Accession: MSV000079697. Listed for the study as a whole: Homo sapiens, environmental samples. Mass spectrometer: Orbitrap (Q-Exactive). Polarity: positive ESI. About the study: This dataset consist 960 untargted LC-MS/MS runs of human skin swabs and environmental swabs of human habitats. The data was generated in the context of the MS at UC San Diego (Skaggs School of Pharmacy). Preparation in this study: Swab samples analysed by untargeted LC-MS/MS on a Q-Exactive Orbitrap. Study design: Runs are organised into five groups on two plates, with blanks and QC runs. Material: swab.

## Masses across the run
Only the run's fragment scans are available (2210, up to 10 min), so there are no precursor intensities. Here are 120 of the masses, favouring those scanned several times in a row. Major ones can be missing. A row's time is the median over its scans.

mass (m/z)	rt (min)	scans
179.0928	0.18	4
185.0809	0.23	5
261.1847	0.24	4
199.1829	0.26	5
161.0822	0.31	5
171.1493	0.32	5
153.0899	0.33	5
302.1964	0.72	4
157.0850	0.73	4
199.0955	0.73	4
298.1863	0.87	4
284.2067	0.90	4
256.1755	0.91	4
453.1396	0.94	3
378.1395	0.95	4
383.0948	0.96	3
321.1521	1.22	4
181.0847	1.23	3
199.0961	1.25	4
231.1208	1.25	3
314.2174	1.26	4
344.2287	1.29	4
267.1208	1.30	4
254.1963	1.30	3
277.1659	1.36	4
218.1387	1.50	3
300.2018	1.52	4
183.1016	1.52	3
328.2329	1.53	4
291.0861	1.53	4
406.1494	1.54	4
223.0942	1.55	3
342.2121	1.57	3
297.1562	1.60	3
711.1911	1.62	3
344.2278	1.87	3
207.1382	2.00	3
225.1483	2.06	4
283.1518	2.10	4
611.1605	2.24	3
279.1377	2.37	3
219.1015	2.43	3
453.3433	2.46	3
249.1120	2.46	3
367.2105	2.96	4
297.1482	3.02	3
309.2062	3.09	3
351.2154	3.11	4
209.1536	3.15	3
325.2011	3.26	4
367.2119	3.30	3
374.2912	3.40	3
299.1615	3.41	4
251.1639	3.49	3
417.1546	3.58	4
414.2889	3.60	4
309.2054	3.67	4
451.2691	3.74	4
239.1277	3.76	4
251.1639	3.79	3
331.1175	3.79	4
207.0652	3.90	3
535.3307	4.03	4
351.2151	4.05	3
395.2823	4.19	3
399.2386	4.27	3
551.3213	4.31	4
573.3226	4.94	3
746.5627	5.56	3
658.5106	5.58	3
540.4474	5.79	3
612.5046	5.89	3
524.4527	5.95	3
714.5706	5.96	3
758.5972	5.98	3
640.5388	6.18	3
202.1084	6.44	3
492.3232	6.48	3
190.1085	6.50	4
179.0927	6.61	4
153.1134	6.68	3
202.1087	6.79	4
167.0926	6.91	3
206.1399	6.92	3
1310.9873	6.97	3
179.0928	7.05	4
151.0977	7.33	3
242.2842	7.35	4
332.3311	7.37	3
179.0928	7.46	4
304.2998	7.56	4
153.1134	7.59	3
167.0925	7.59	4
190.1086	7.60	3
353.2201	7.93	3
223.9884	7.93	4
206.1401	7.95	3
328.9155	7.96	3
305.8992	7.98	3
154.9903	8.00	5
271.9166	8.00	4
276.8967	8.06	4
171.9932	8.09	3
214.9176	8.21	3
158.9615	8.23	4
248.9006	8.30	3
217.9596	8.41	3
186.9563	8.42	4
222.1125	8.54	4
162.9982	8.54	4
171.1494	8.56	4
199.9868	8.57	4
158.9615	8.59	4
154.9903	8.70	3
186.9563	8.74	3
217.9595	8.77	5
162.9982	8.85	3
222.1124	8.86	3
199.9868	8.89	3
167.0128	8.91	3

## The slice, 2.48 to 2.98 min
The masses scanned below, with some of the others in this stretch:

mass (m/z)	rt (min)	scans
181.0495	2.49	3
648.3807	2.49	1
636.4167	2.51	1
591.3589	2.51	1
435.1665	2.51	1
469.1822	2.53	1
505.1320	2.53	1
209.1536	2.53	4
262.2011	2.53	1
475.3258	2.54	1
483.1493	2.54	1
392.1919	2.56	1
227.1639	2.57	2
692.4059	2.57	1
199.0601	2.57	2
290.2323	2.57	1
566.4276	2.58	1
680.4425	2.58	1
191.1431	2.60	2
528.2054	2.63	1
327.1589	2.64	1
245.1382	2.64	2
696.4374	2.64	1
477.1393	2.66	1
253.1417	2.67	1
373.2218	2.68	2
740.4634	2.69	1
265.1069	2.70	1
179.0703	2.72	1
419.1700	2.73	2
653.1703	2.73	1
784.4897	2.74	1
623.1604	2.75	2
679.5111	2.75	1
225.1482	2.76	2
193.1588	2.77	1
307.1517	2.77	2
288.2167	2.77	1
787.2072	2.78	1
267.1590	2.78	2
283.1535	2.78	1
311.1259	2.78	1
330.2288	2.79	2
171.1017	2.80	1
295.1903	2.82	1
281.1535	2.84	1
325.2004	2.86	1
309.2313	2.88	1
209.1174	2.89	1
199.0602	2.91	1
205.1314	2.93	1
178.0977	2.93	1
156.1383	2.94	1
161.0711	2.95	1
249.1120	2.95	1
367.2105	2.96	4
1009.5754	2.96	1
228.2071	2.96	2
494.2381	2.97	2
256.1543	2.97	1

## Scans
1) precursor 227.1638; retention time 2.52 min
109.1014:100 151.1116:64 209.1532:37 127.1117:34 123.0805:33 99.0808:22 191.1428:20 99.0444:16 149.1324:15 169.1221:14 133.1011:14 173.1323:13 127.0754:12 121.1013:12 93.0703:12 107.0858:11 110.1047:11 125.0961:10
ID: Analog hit: 7-methylidene-10-oxo-4-propan-2-ylundec-5-enoic acid | C=C(C=CC(CCC(=O)O)C(C)C)CCC(C)=O | [M+H]+ | delta -26.0157 | -C2H2. Formula C13H22O3, [M+H]+. The scaffold is a hypothesis.
Assigned peaks: 209.1532: C13H21O2+; 191.1428: C13H19O+; 173.1323: C13H17+; 169.1221: C10H17O2+; 151.1116: C10H15O+; 149.1324: C11H17+; 133.1011: C10H13+; 127.1117: C8H15O+; 127.0754: C7H11O2+; 123.0805: C8H11O+; 121.1013: C9H13+; 109.1014: C8H13+; 107.0858: C8H11+; 99.0444: C5H7O2+; 93.0703: C7H9+

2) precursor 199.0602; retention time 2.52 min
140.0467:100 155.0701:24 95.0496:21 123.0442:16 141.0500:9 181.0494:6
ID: Putatively Syringic acid (C9H10O5, [M+H]+): COc1cc(C(=O)O)cc(OC)c1O. Belongs to Benzenoids > Benzene and substituted derivatives.
Assigned peaks: 181.0494: C9H9O4+; 155.0701: C8H11O3+; 140.0467: C7H8O3+•; 123.0442: C7H7O2+; 95.0496: C6H7O+

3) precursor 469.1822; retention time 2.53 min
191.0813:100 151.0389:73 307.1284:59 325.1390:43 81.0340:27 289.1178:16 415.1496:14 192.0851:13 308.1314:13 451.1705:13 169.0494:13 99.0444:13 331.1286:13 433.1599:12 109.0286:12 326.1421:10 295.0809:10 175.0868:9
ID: Losses from the precursor: 3 H2O to 415.1496, C6H10O5 to 307.1284, C6H12O6 to 289.1178. Fragments with one fitting formula: 109.0286 C6H5O2+, 99.0444 C5H7O2+, 81.0340 C5H5O+. No formula scored well. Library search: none.

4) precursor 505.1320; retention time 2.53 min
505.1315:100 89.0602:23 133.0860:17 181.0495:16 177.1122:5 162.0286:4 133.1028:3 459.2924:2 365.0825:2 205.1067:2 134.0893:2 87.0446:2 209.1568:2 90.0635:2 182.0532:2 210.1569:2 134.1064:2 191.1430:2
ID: [M+Na]+ of C22H26O12; a weak lead is 4-Hydroxy-2-methoxyphenol 1-O-(6-O-syringoyl)glucoside, COc1cc(O)ccc1OC1OC(COC(=O)c2cc(OC)c(O)c(OC)c2)C(O)C(O)C1O or something close to it. (p = 0.52). Likely class: Tannins.
Assigned peaks: 505.1315: C22H26NaO12+ precursor; 205.1067: C9H17O5+; 191.1430: C13H19O+; 181.0495: C9H9O4+; 177.1122: C8H17O4+; 162.0286: C7H7NaO3+•; 133.0860: C6H13O3+; 89.0602: C4H9O2+; 87.0446: C4H7O2+
Structure candidates for C22H26O12 [M+Na]+, most likely first: 4-Hydroxy-2-methoxyphenol 1-O-(6-O-syringoyl)glucoside, COc1cc(O)ccc1OC1OC(COC(=O)c2cc(OC)c(O)c(OC)c2)C(O)C(O)C1O 20%; COc1cc(OC2OC(COC(=O)c3cc(OC)c(O)c(OC)c3)C(O)C(O)C2O)ccc1O 16%; none of these 64%

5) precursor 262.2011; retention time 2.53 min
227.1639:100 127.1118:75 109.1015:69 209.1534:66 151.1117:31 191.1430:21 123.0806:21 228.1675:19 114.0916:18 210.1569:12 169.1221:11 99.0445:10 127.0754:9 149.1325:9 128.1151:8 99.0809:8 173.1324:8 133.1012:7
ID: Likely formula C13H24O4 ([M+NH4]+, ion C13H28NO4+). (p = 0.99).
Assigned peaks: 227.1639: C13H23O3+; 209.1534: C13H21O2+; 191.1430: C13H19O+; 173.1324: C13H17+; 169.1221: C10H17O2+; 151.1117: C10H15O+; 149.1325: C11H17+; 133.1012: C10H13+; 127.1118: C8H15O+; 127.0754: C7H11O2+; 123.0806: C8H11O+; 109.1015: C8H13+; 99.0809: C6H11O+; 99.0445: C5H7O2+
Structure candidates for C13H24O4 [M+NH4]+, most likely first: CC(=O)CCC(O)C1(C)CCC(C(C)(C)O)O1 11%; none of these 89%

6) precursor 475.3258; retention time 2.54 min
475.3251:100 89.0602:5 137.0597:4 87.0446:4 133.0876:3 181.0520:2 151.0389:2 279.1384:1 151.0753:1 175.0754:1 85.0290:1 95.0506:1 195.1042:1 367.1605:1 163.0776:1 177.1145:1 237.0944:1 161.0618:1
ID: Best ion formula, uncertain: C24H44N4NaO4+. This ion alone may not settle the call. (p = 0.73).
Assigned peaks: 475.3251: C24H44N4NaO4+ precursor; 195.1042: C14H13N+•; 181.0520: C12H7NO+•; 175.0754: C11H11O2+; 151.0753: C9H11O2+; 151.0389: C8H7O3+; 137.0597: C8H9O2+; 87.0446: C4H7O2+; 85.0290: C4H5O2+

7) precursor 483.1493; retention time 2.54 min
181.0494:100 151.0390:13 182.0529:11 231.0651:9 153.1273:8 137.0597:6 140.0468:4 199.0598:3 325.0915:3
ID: Elutes with scan 4, and the two masses fit one molecule, C22H26O12, as [M+Na]+ there and [M+H]+ here. That would make the ion C22H27O12+.
Assigned peaks: 231.0651: C13H11O4+; 181.0494: C9H9O4+; 153.1273: C10H17O+; 151.0390: C8H7O3+; 137.0597: C8H9O2+
Structure candidates for C22H26O12 [M+H]+, most likely first: COc1cc(OC2OC(COC(=O)c3cc(OC)c(O)c(OC)c3)C(O)C(O)C2O)ccc1O 13%; 4-Hydroxy-2-methoxyphenol 1-O-(6-O-syringoyl)glucoside, COc1cc(O)ccc1OC1OC(COC(=O)c2cc(OC)c(O)c(OC)c2)C(O)C(O)C1O 7%; none of these 80%

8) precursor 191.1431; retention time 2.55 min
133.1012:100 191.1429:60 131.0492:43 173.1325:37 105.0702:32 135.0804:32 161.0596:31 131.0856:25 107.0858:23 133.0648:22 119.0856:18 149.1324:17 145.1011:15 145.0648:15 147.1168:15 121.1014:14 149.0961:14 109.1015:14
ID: Comes out with scan 1, and the two masses fit one molecule, C13H22O3, as [M+H]+ there and [M+H-2H2O]+ here. So this ion is probably C13H19O+.
Assigned peaks: 191.1429: C13H19O+ precursor; 173.1325: C13H17+; 149.1324: C11H17+; 149.0961: C10H13O+; 147.1168: C11H15+; 145.1011: C11H13+; 135.0804: C9H11O+; 133.1012: C10H13+; 133.0648: C9H9O+; 131.0856: C10H11+; 121.1014: C9H13+; 119.0856: C9H11+; 109.1015: C8H13+; 107.0858: C8H11+; 105.0702: C8H9+
Structure candidates for C13H18O [M+H]+, most likely first: 4-(2,6,6-trimethylcyclohex-2-en-1-ylidene)but-3-en-2-one, CC(=O)C=C=C1C(C)=CCCC1(C)C 11%; 4-(2,4,4-trimethylcyclohexa-1,5-dien-1-yl)but-3-en-2-one, CC(=O)C=CC1=C(C)CC(C)(C)C=C1 4%; none of these 85%

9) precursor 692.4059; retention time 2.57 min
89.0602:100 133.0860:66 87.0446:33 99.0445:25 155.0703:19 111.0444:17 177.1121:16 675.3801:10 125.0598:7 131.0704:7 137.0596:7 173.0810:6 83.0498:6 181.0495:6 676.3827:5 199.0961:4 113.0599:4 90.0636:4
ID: Likely formula C30H58O16 ([M+NH4]+, ion C30H62NO16+). (p = 0.98).
Assigned peaks: 675.3801: C30H59O16+; 199.0961: C10H15O4+; 181.0495: C9H9O4+; 177.1121: C8H17O4+; 173.0810: C8H13O4+; 155.0703: C8H11O3+; 137.0596: C8H9O2+; 133.0860: C6H13O3+; 131.0704: C6H11O3+; 125.0598: C7H9O2+; 113.0599: C6H9O2+; 111.0444: C6H7O2+; 99.0445: C5H7O2+; 89.0602: C4H9O2+; 87.0446: C4H7O2+; 83.0498: C5H7O+

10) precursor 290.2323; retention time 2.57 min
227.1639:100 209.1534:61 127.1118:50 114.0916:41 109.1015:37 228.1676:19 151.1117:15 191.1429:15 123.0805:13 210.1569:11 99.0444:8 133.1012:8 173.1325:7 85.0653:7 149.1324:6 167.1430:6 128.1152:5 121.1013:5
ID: The ion is C15H32NO4+. (p = 0.96).
Assigned peaks: 227.1639: C13H23O3+; 209.1534: C13H21O2+; 191.1429: C13H19O+; 173.1325: C13H17+; 151.1117: C10H15O+; 149.1324: C11H17+; 133.1012: C10H13+; 127.1118: C8H15O+; 123.0805: C8H11O+; 121.1013: C9H13+; 109.1015: C8H13+; 99.0444: C5H7O2+; 85.0653: C5H9O+

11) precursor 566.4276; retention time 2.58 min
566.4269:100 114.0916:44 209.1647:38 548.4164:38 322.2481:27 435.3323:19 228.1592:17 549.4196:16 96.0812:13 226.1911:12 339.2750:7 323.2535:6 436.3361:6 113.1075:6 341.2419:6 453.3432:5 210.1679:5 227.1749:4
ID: [M+H]+ of C30H55N5O5; best candidate, uncertain: O=C1CCCCCNC(=O)CCCCCNC(=O)CCCCCNC(=O)CCCCCNC(=O)CCCCCN1. (p = 0.58).
Assigned peaks: 566.4269: C30H56N5O5+ precursor; 548.4164: C30H54N5O4+; 453.3432: C24H45N4O4+; 435.3323: C24H43N4O3+; 341.2419: C16H31N5O3+•; 339.2750: C18H35N4O2+; 322.2481: C18H32N3O2+; 228.1592: C12H22NO3+; 227.1749: C12H23N2O2+; 226.1911: C12H24N3O+; 209.1647: C12H21N2O+; 114.0916: C6H12NO+; 113.1075: C6H13N2+; 96.0812: C6H10N+
Structure candidates for C30H55N5O5 [M+H]+, most likely first: O=C1CCCCCNC(=O)CCCCCNC(=O)CCCCCNC(=O)CCCCCNC(=O)CCCCCN1 58%; none of these 42%

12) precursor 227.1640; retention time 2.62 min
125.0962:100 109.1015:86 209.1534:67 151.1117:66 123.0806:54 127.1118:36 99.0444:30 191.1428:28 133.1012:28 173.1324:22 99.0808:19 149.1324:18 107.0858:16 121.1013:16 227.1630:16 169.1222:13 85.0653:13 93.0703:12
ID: Elutes with scan 5, and the two masses fit one molecule, C13H24O4, as [M+NH4]+ there and [M+H-H2O]+ here. The ion is then C13H23O3+.
Assigned peaks: 227.1630: C13H23O3+ precursor; 209.1534: C13H21O2+; 191.1428: C13H19O+; 173.1324: C13H17+; 169.1222: C10H17O2+; 151.1117: C10H15O+; 149.1324: C11H17+; 133.1012: C10H13+; 127.1118: C8H15O+; 125.0962: C8H13O+; 123.0806: C8H11O+; 121.1013: C9H13+; 109.1015: C8H13+; 107.0858: C8H11+; 99.0808: C6H11O+; 99.0444: C5H7O2+; 93.0703: C7H9+; 85.0653: C5H9O+

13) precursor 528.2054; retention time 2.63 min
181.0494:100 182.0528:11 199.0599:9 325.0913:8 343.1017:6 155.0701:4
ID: Best ion formula, uncertain: C24H34NO12+. This ion alone may not settle the call. (p = 0.51).
Assigned peaks: 343.1017: C15H19O9+; 325.0913: C15H17O8+; 199.0599: C9H11O5+; 181.0494: C9H9O4+

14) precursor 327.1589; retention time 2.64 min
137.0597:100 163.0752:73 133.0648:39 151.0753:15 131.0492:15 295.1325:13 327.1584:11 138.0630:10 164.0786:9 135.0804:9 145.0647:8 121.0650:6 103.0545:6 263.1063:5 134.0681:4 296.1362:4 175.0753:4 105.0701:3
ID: The ion is C20H23O4+. (p = 1.00).
Assigned peaks: 327.1584: C20H23O4+ precursor; 295.1325: C19H19O3+; 263.1063: C18H15O2+; 163.0752: C10H11O2+; 151.0753: C9H11O2+; 145.0647: C10H9O+; 137.0597: C8H9O2+; 135.0804: C9H11O+; 133.0648: C9H9O+; 131.0492: C9H7O+; 121.0650: C8H9O+; 103.0545: C8H7+

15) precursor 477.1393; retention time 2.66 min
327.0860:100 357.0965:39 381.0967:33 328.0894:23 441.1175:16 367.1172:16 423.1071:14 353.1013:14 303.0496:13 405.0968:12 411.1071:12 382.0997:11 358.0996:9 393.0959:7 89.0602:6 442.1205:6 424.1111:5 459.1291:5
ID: Likely COc1cc(-c2cc(=O)c3c(O)c(C4OC(CO)C(O)C(O)C4O)c(OC)cc3o2)ccc1O or a close isomer (C23H24O11, [M+H]+). (p = 0.81).
Assigned peaks: 459.1291: C23H23O10+; 441.1175: C23H21O9+; 423.1071: C23H19O8+; 411.1071: C22H19O8+; 405.0968: C23H17O7+; 393.0959: C22H17O7+; 381.0967: C21H17O7+; 367.1172: C21H19O6+; 357.0965: C19H17O7+; 353.1013: C20H17O6+; 327.0860: C18H15O6+; 303.0496: C15H11O7+; 89.0602: C4H9O2+

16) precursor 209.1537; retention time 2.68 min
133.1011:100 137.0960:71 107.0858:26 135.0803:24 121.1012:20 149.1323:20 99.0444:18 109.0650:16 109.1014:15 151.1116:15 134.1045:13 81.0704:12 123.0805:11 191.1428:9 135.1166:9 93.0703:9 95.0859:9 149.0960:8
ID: Appears at about the same time as scan 1, and together they fit one molecule, C13H22O3, as [M+H]+ there and [M+H-H2O]+ here. That would make the ion C13H21O2+.
Assigned peaks: 191.1428: C13H19O+; 151.1116: C10H15O+; 149.1323: C11H17+; 149.0960: C10H13O+; 137.0960: C9H13O+; 135.1166: C10H15+; 135.0803: C9H11O+; 133.1011: C10H13+; 123.0805: C8H11O+; 121.1012: C9H13+; 109.1014: C8H13+; 109.0650: C7H9O+; 107.0858: C8H11+; 99.0444: C5H7O2+; 95.0859: C7H11+; 93.0703: C7H9+; 81.0704: C6H9+

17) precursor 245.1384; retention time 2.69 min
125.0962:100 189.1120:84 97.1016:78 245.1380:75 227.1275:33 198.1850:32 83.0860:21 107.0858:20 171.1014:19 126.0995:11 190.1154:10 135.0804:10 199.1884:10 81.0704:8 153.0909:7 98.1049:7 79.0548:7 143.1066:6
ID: The ion is C12H21O5+. (p = 0.99).
Assigned peaks: 245.1380: C12H21O5+ precursor; 227.1275: C12H19O4+; 189.1120: C9H17O4+; 171.1014: C9H15O3+; 153.0909: C9H13O2+; 143.1066: C8H15O2+; 135.0804: C9H11O+; 125.0962: C8H13O+; 107.0858: C8H11+; 97.1016: C7H13+; 83.0860: C6H11+; 81.0704: C6H9+; 79.0548: C6H7+

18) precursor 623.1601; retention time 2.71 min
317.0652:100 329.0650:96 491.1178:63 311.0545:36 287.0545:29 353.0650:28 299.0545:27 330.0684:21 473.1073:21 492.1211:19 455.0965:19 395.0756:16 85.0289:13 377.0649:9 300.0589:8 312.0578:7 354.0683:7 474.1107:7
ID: Likely formula C28H30O16 ([M+H]+, ion C28H31O16+). (p = 1.00).
Assigned peaks: 491.1178: C23H23O12+; 473.1073: C23H21O11+; 455.0965: C23H19O10+; 395.0756: C21H15O8+; 353.0650: C19H13O7+; 329.0650: C17H13O7+; 317.0652: C16H13O7+; 311.0545: C17H11O6+; 299.0545: C16H11O6+; 287.0545: C15H11O6+; 85.0289: C4H5O2+

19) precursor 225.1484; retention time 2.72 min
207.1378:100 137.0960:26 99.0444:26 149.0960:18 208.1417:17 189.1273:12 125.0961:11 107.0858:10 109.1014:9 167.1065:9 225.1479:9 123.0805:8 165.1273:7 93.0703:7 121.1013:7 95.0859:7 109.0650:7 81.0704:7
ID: The ion is C13H21O3+. (p = 1.00).
Assigned peaks: 225.1479: C13H21O3+ precursor; 207.1378: C13H19O2+; 189.1273: C13H17O+; 167.1065: C10H15O2+; 165.1273: C11H17O+; 149.0960: C10H13O+; 137.0960: C9H13O+; 125.0961: C8H13O+; 123.0805: C8H11O+; 121.1013: C9H13+; 109.1014: C8H13+; 109.0650: C7H9O+; 107.0858: C8H11+; 99.0444: C5H7O2+; 95.0859: C7H11+; 93.0703: C7H9+; 81.0704: C6H9+

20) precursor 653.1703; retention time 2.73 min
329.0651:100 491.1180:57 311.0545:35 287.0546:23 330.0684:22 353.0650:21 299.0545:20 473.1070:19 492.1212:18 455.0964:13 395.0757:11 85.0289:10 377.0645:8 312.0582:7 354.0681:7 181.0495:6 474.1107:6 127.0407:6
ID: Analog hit: Meloside L | O=c1cc(-c2ccc(O)c(O)c2)oc2cc(O)c(C3OC(CO)C(O)C(O)C3OC3OC(CO)C(O)C(O)C3O)c(O)c12 | [M+H]+ | delta +42.0106 | +C2H2O. Ion C29H33O17+, neutral C29H32O17. The link is tentative.
Assigned peaks: 491.1180: C23H23O12+; 473.1070: C23H21O11+; 395.0757: C21H15O8+; 353.0650: C19H13O7+; 329.0651: C17H13O7+; 311.0545: C17H11O6+; 299.0545: C16H11O6+; 287.0546: C15H11O6+

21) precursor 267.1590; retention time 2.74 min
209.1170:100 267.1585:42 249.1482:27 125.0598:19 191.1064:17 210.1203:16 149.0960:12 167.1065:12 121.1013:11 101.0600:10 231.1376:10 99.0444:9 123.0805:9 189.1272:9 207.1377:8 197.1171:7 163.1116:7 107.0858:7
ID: The ion is C15H23O4+. (p = 1.00).
Assigned peaks: 267.1585: C15H23O4+ precursor; 249.1482: C15H21O3+; 231.1376: C15H19O2+; 209.1170: C12H17O3+; 207.1377: C13H19O2+; 197.1171: C11H17O3+; 191.1064: C12H15O2+; 189.1272: C13H17O+; 167.1065: C10H15O2+; 163.1116: C11H15O+; 149.0960: C10H13O+; 125.0598: C7H9O2+; 123.0805: C8H11O+; 121.1013: C9H13+; 107.0858: C8H11+; 101.0600: C5H9O2+; 99.0444: C5H7O2+

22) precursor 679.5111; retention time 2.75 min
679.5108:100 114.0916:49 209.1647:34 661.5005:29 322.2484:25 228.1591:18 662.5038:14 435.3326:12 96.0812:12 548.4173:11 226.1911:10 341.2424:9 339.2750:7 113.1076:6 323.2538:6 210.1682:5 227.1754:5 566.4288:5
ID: Best ion formula, uncertain: C36H67N6O6+. This scan alone may not settle the call. (p = 0.87).
Assigned peaks: 679.5108: C36H67N6O6+ precursor; 661.5005: C36H65N6O5+; 566.4288: C30H56N5O5+; 548.4173: C30H54N5O4+; 435.3326: C24H43N4O3+; 339.2750: C18H35N4O2+; 322.2484: C18H32N3O2+; 228.1591: C12H22NO3+; 227.1754: C12H23N2O2+; 226.1911: C12H24N3O+; 209.1647: C12H21N2O+; 114.0916: C6H12NO+; 113.1076: C6H13N2+; 96.0812: C6H10N+

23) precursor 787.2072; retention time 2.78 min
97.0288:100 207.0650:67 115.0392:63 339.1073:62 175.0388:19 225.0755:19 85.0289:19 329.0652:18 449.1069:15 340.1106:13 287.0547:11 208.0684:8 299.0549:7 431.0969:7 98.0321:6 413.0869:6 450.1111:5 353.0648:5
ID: Best ion formula, uncertain: C37H39O19+. (p = 0.88).
Assigned peaks: 449.1069: C21H21O11+; 431.0969: C21H19O10+; 413.0869: C21H17O9+; 353.0648: C19H13O7+; 339.1073: C16H19O8+; 329.0652: C17H13O7+; 299.0549: C16H11O6+; 287.0547: C15H11O6+; 225.0755: C11H13O5+; 207.0650: C11H11O4+; 175.0388: C10H7O3+; 115.0392: C5H7O3+; 97.0288: C5H5O2+; 85.0289: C4H5O2+

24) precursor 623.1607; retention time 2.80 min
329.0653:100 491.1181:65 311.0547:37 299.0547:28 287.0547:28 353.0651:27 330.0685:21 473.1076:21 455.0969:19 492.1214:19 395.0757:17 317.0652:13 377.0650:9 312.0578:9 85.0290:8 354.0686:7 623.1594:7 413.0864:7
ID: Likely formula C28H30O16 ([M+H]+, ion C28H31O16+). (p = 1.00).
Assigned peaks: 623.1594: C28H31O16+ precursor; 491.1181: C23H23O12+; 473.1076: C23H21O11+; 455.0969: C23H19O10+; 413.0864: C21H17O9+; 395.0757: C21H15O8+; 353.0651: C19H13O7+; 329.0653: C17H13O7+; 317.0652: C16H13O7+; 311.0547: C17H11O6+; 299.0547: C16H11O6+; 287.0547: C15H11O6+; 85.0290: C4H5O2+

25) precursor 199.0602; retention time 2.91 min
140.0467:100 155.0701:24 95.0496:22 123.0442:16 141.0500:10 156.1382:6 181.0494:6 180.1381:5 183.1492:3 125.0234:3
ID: Level 2: Syringic acid | C9H10O5 | [M+H]+ | COc1cc(C(=O)O)cc(OC)c1O. Class: Benzenoids > Benzene and substituted derivatives.
Assigned peaks: 181.0494: C9H9O4+; 155.0701: C8H11O3+; 140.0467: C7H8O3+•; 125.0234: C6H5O3+; 123.0442: C7H7O2+; 95.0496: C6H7O+

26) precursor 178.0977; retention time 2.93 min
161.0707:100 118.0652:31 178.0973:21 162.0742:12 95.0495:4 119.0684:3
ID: [M+H]+ of C9H11N3O; best candidate, uncertain: [(E)-1-phenylethylideneamino]urea, CC(=NNC(N)=O)c1ccccc1. (p = 0.57). Likely class: Benzene and substituted derivatives.
Assigned peaks: 178.0973: C9H12N3O+ precursor; 161.0707: C9H9N2O+; 118.0652: C8H8N+; 95.0495: C6H7O+
Structure candidates for C9H11N3O [M+H]+, most likely first: [(E)-1-phenylethylideneamino]urea, CC(=NNC(N)=O)c1ccccc1 57%; none of these 43%

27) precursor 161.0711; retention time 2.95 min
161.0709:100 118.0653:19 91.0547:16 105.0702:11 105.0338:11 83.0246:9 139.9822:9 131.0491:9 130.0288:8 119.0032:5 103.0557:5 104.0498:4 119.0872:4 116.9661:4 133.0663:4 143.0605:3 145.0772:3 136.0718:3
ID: Comes out with scan 26, and together they fit one molecule, C9H11N3O, as [M+H]+ there and [M+H-NH3]+ here. The ion is then C9H9N2O+.
Assigned peaks: 161.0709: C9H9N2O+ precursor; 143.0605: C9H7N2+; 118.0653: C8H8N+; 105.0702: C8H9+; 105.0338: C7H5O+; 104.0498: C7H6N+; 91.0547: C7H7+; 83.0246: C3H3N2O+

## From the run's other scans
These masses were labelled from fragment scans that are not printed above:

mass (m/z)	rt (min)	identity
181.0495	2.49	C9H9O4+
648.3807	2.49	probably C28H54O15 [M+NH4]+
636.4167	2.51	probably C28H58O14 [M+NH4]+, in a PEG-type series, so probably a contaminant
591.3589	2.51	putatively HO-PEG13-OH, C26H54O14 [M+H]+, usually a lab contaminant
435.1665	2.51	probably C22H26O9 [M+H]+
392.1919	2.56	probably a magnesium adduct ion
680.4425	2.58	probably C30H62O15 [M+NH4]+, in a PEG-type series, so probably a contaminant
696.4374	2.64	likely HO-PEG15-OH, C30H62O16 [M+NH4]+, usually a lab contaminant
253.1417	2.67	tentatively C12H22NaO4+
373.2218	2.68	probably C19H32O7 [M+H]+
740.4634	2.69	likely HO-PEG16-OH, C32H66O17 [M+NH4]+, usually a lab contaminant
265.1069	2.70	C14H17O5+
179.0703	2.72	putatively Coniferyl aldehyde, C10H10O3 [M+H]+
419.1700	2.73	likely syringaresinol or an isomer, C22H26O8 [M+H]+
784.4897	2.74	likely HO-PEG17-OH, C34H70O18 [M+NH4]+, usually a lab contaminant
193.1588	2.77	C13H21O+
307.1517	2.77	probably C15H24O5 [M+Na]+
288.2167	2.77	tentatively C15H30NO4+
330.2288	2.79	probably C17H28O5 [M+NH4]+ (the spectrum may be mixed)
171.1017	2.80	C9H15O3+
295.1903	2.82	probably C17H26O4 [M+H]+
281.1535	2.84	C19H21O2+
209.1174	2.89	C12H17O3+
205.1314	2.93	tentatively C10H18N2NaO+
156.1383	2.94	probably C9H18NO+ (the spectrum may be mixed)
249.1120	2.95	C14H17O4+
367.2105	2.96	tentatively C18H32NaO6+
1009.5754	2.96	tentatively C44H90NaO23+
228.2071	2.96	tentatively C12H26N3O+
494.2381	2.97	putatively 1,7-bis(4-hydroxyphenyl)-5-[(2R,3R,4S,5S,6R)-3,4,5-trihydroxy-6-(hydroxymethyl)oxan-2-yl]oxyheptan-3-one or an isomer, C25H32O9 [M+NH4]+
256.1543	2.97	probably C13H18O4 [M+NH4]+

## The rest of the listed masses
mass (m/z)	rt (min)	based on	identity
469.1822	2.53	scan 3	unknown
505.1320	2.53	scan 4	tentatively 4-Hydroxy-2-methoxyphenol 1-O-(6-O-syringoyl)glucoside or an isomer, C22H26O12 [M+Na]+
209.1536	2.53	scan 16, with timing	probably [M+H-H2O]+ of the molecule that gives 227.1639 (C13H22O3)
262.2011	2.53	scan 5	probably C13H24O4 [M+NH4]+
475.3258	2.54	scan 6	tentatively C24H44N4NaO4+
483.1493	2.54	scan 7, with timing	probably [M+H]+ of the molecule that gives 505.1320 (C22H26O12)
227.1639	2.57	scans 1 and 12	probably C13H22O3 [M+H]+
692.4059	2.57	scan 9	probably C30H58O16 [M+NH4]+
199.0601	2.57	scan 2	putatively Syringic acid, C9H10O5 [M+H]+
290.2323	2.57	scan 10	C15H32NO4+
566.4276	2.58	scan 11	tentatively O=C1CCCCCNC(=O)CCCCCNC(=O)CCCCCNC(=O)CCCCCNC(=O)CCCCCN1, C30H55N5O5 [M+H]+, usually a lab contaminant
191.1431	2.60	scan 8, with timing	probably [M+H-2H2O]+ of the molecule that gives 227.1639 (C13H22O3)
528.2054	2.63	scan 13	tentatively C24H34NO12+
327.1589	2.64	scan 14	C20H23O4+
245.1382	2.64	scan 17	C12H21O5+
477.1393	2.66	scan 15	likely COc1cc(-c2cc(=O)c3c(O)c(C4OC(CO)C(O)C(O)C4O)c(OC)cc3o2)ccc1O or an isomer, C23H24O11 [M+H]+
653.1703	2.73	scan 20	probably C29H32O17 [M+H]+
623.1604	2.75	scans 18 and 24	probably C28H30O16 [M+H]+
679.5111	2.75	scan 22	tentatively C36H67N6O6+
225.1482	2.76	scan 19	C13H21O3+
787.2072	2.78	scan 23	tentatively C37H39O19+
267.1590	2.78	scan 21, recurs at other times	C15H23O4+ (perhaps background, or a peak's tail)
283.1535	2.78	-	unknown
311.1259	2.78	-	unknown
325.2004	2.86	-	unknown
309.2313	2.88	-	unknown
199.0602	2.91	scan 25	putatively Syringic acid, C9H10O5 [M+H]+
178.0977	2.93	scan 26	tentatively [(E)-1-phenylethylideneamino]urea, C9H11N3O [M+H]+
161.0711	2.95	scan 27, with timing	probably [M+H-NH3]+ of the molecule that gives 178.0977 (tentatively [(E)-1-phenylethylideneamino]urea)

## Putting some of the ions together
- At 2.53 min, 2 masses probably come from one molecule, tentatively 4-Hydroxy-2-methoxyphenol 1-O-(6-O-syringoyl)glucoside or an isomer (C22H26O12): 505.1320 [M+Na]+ and 483.1493 [M+H]+.
- At 2.57 min, 3 masses probably come from one molecule, C13H22O3: 227.1639 [M+H]+, 209.1536 [M+H-H2O]+ and 191.1431 [M+H-2H2O]+.
- At 2.93 min, 2 masses probably come from one molecule, tentatively [(E)-1-phenylethylideneamino]urea (C9H11N3O): 178.0977 [M+H]+ and 161.0711 [M+H-NH3]+.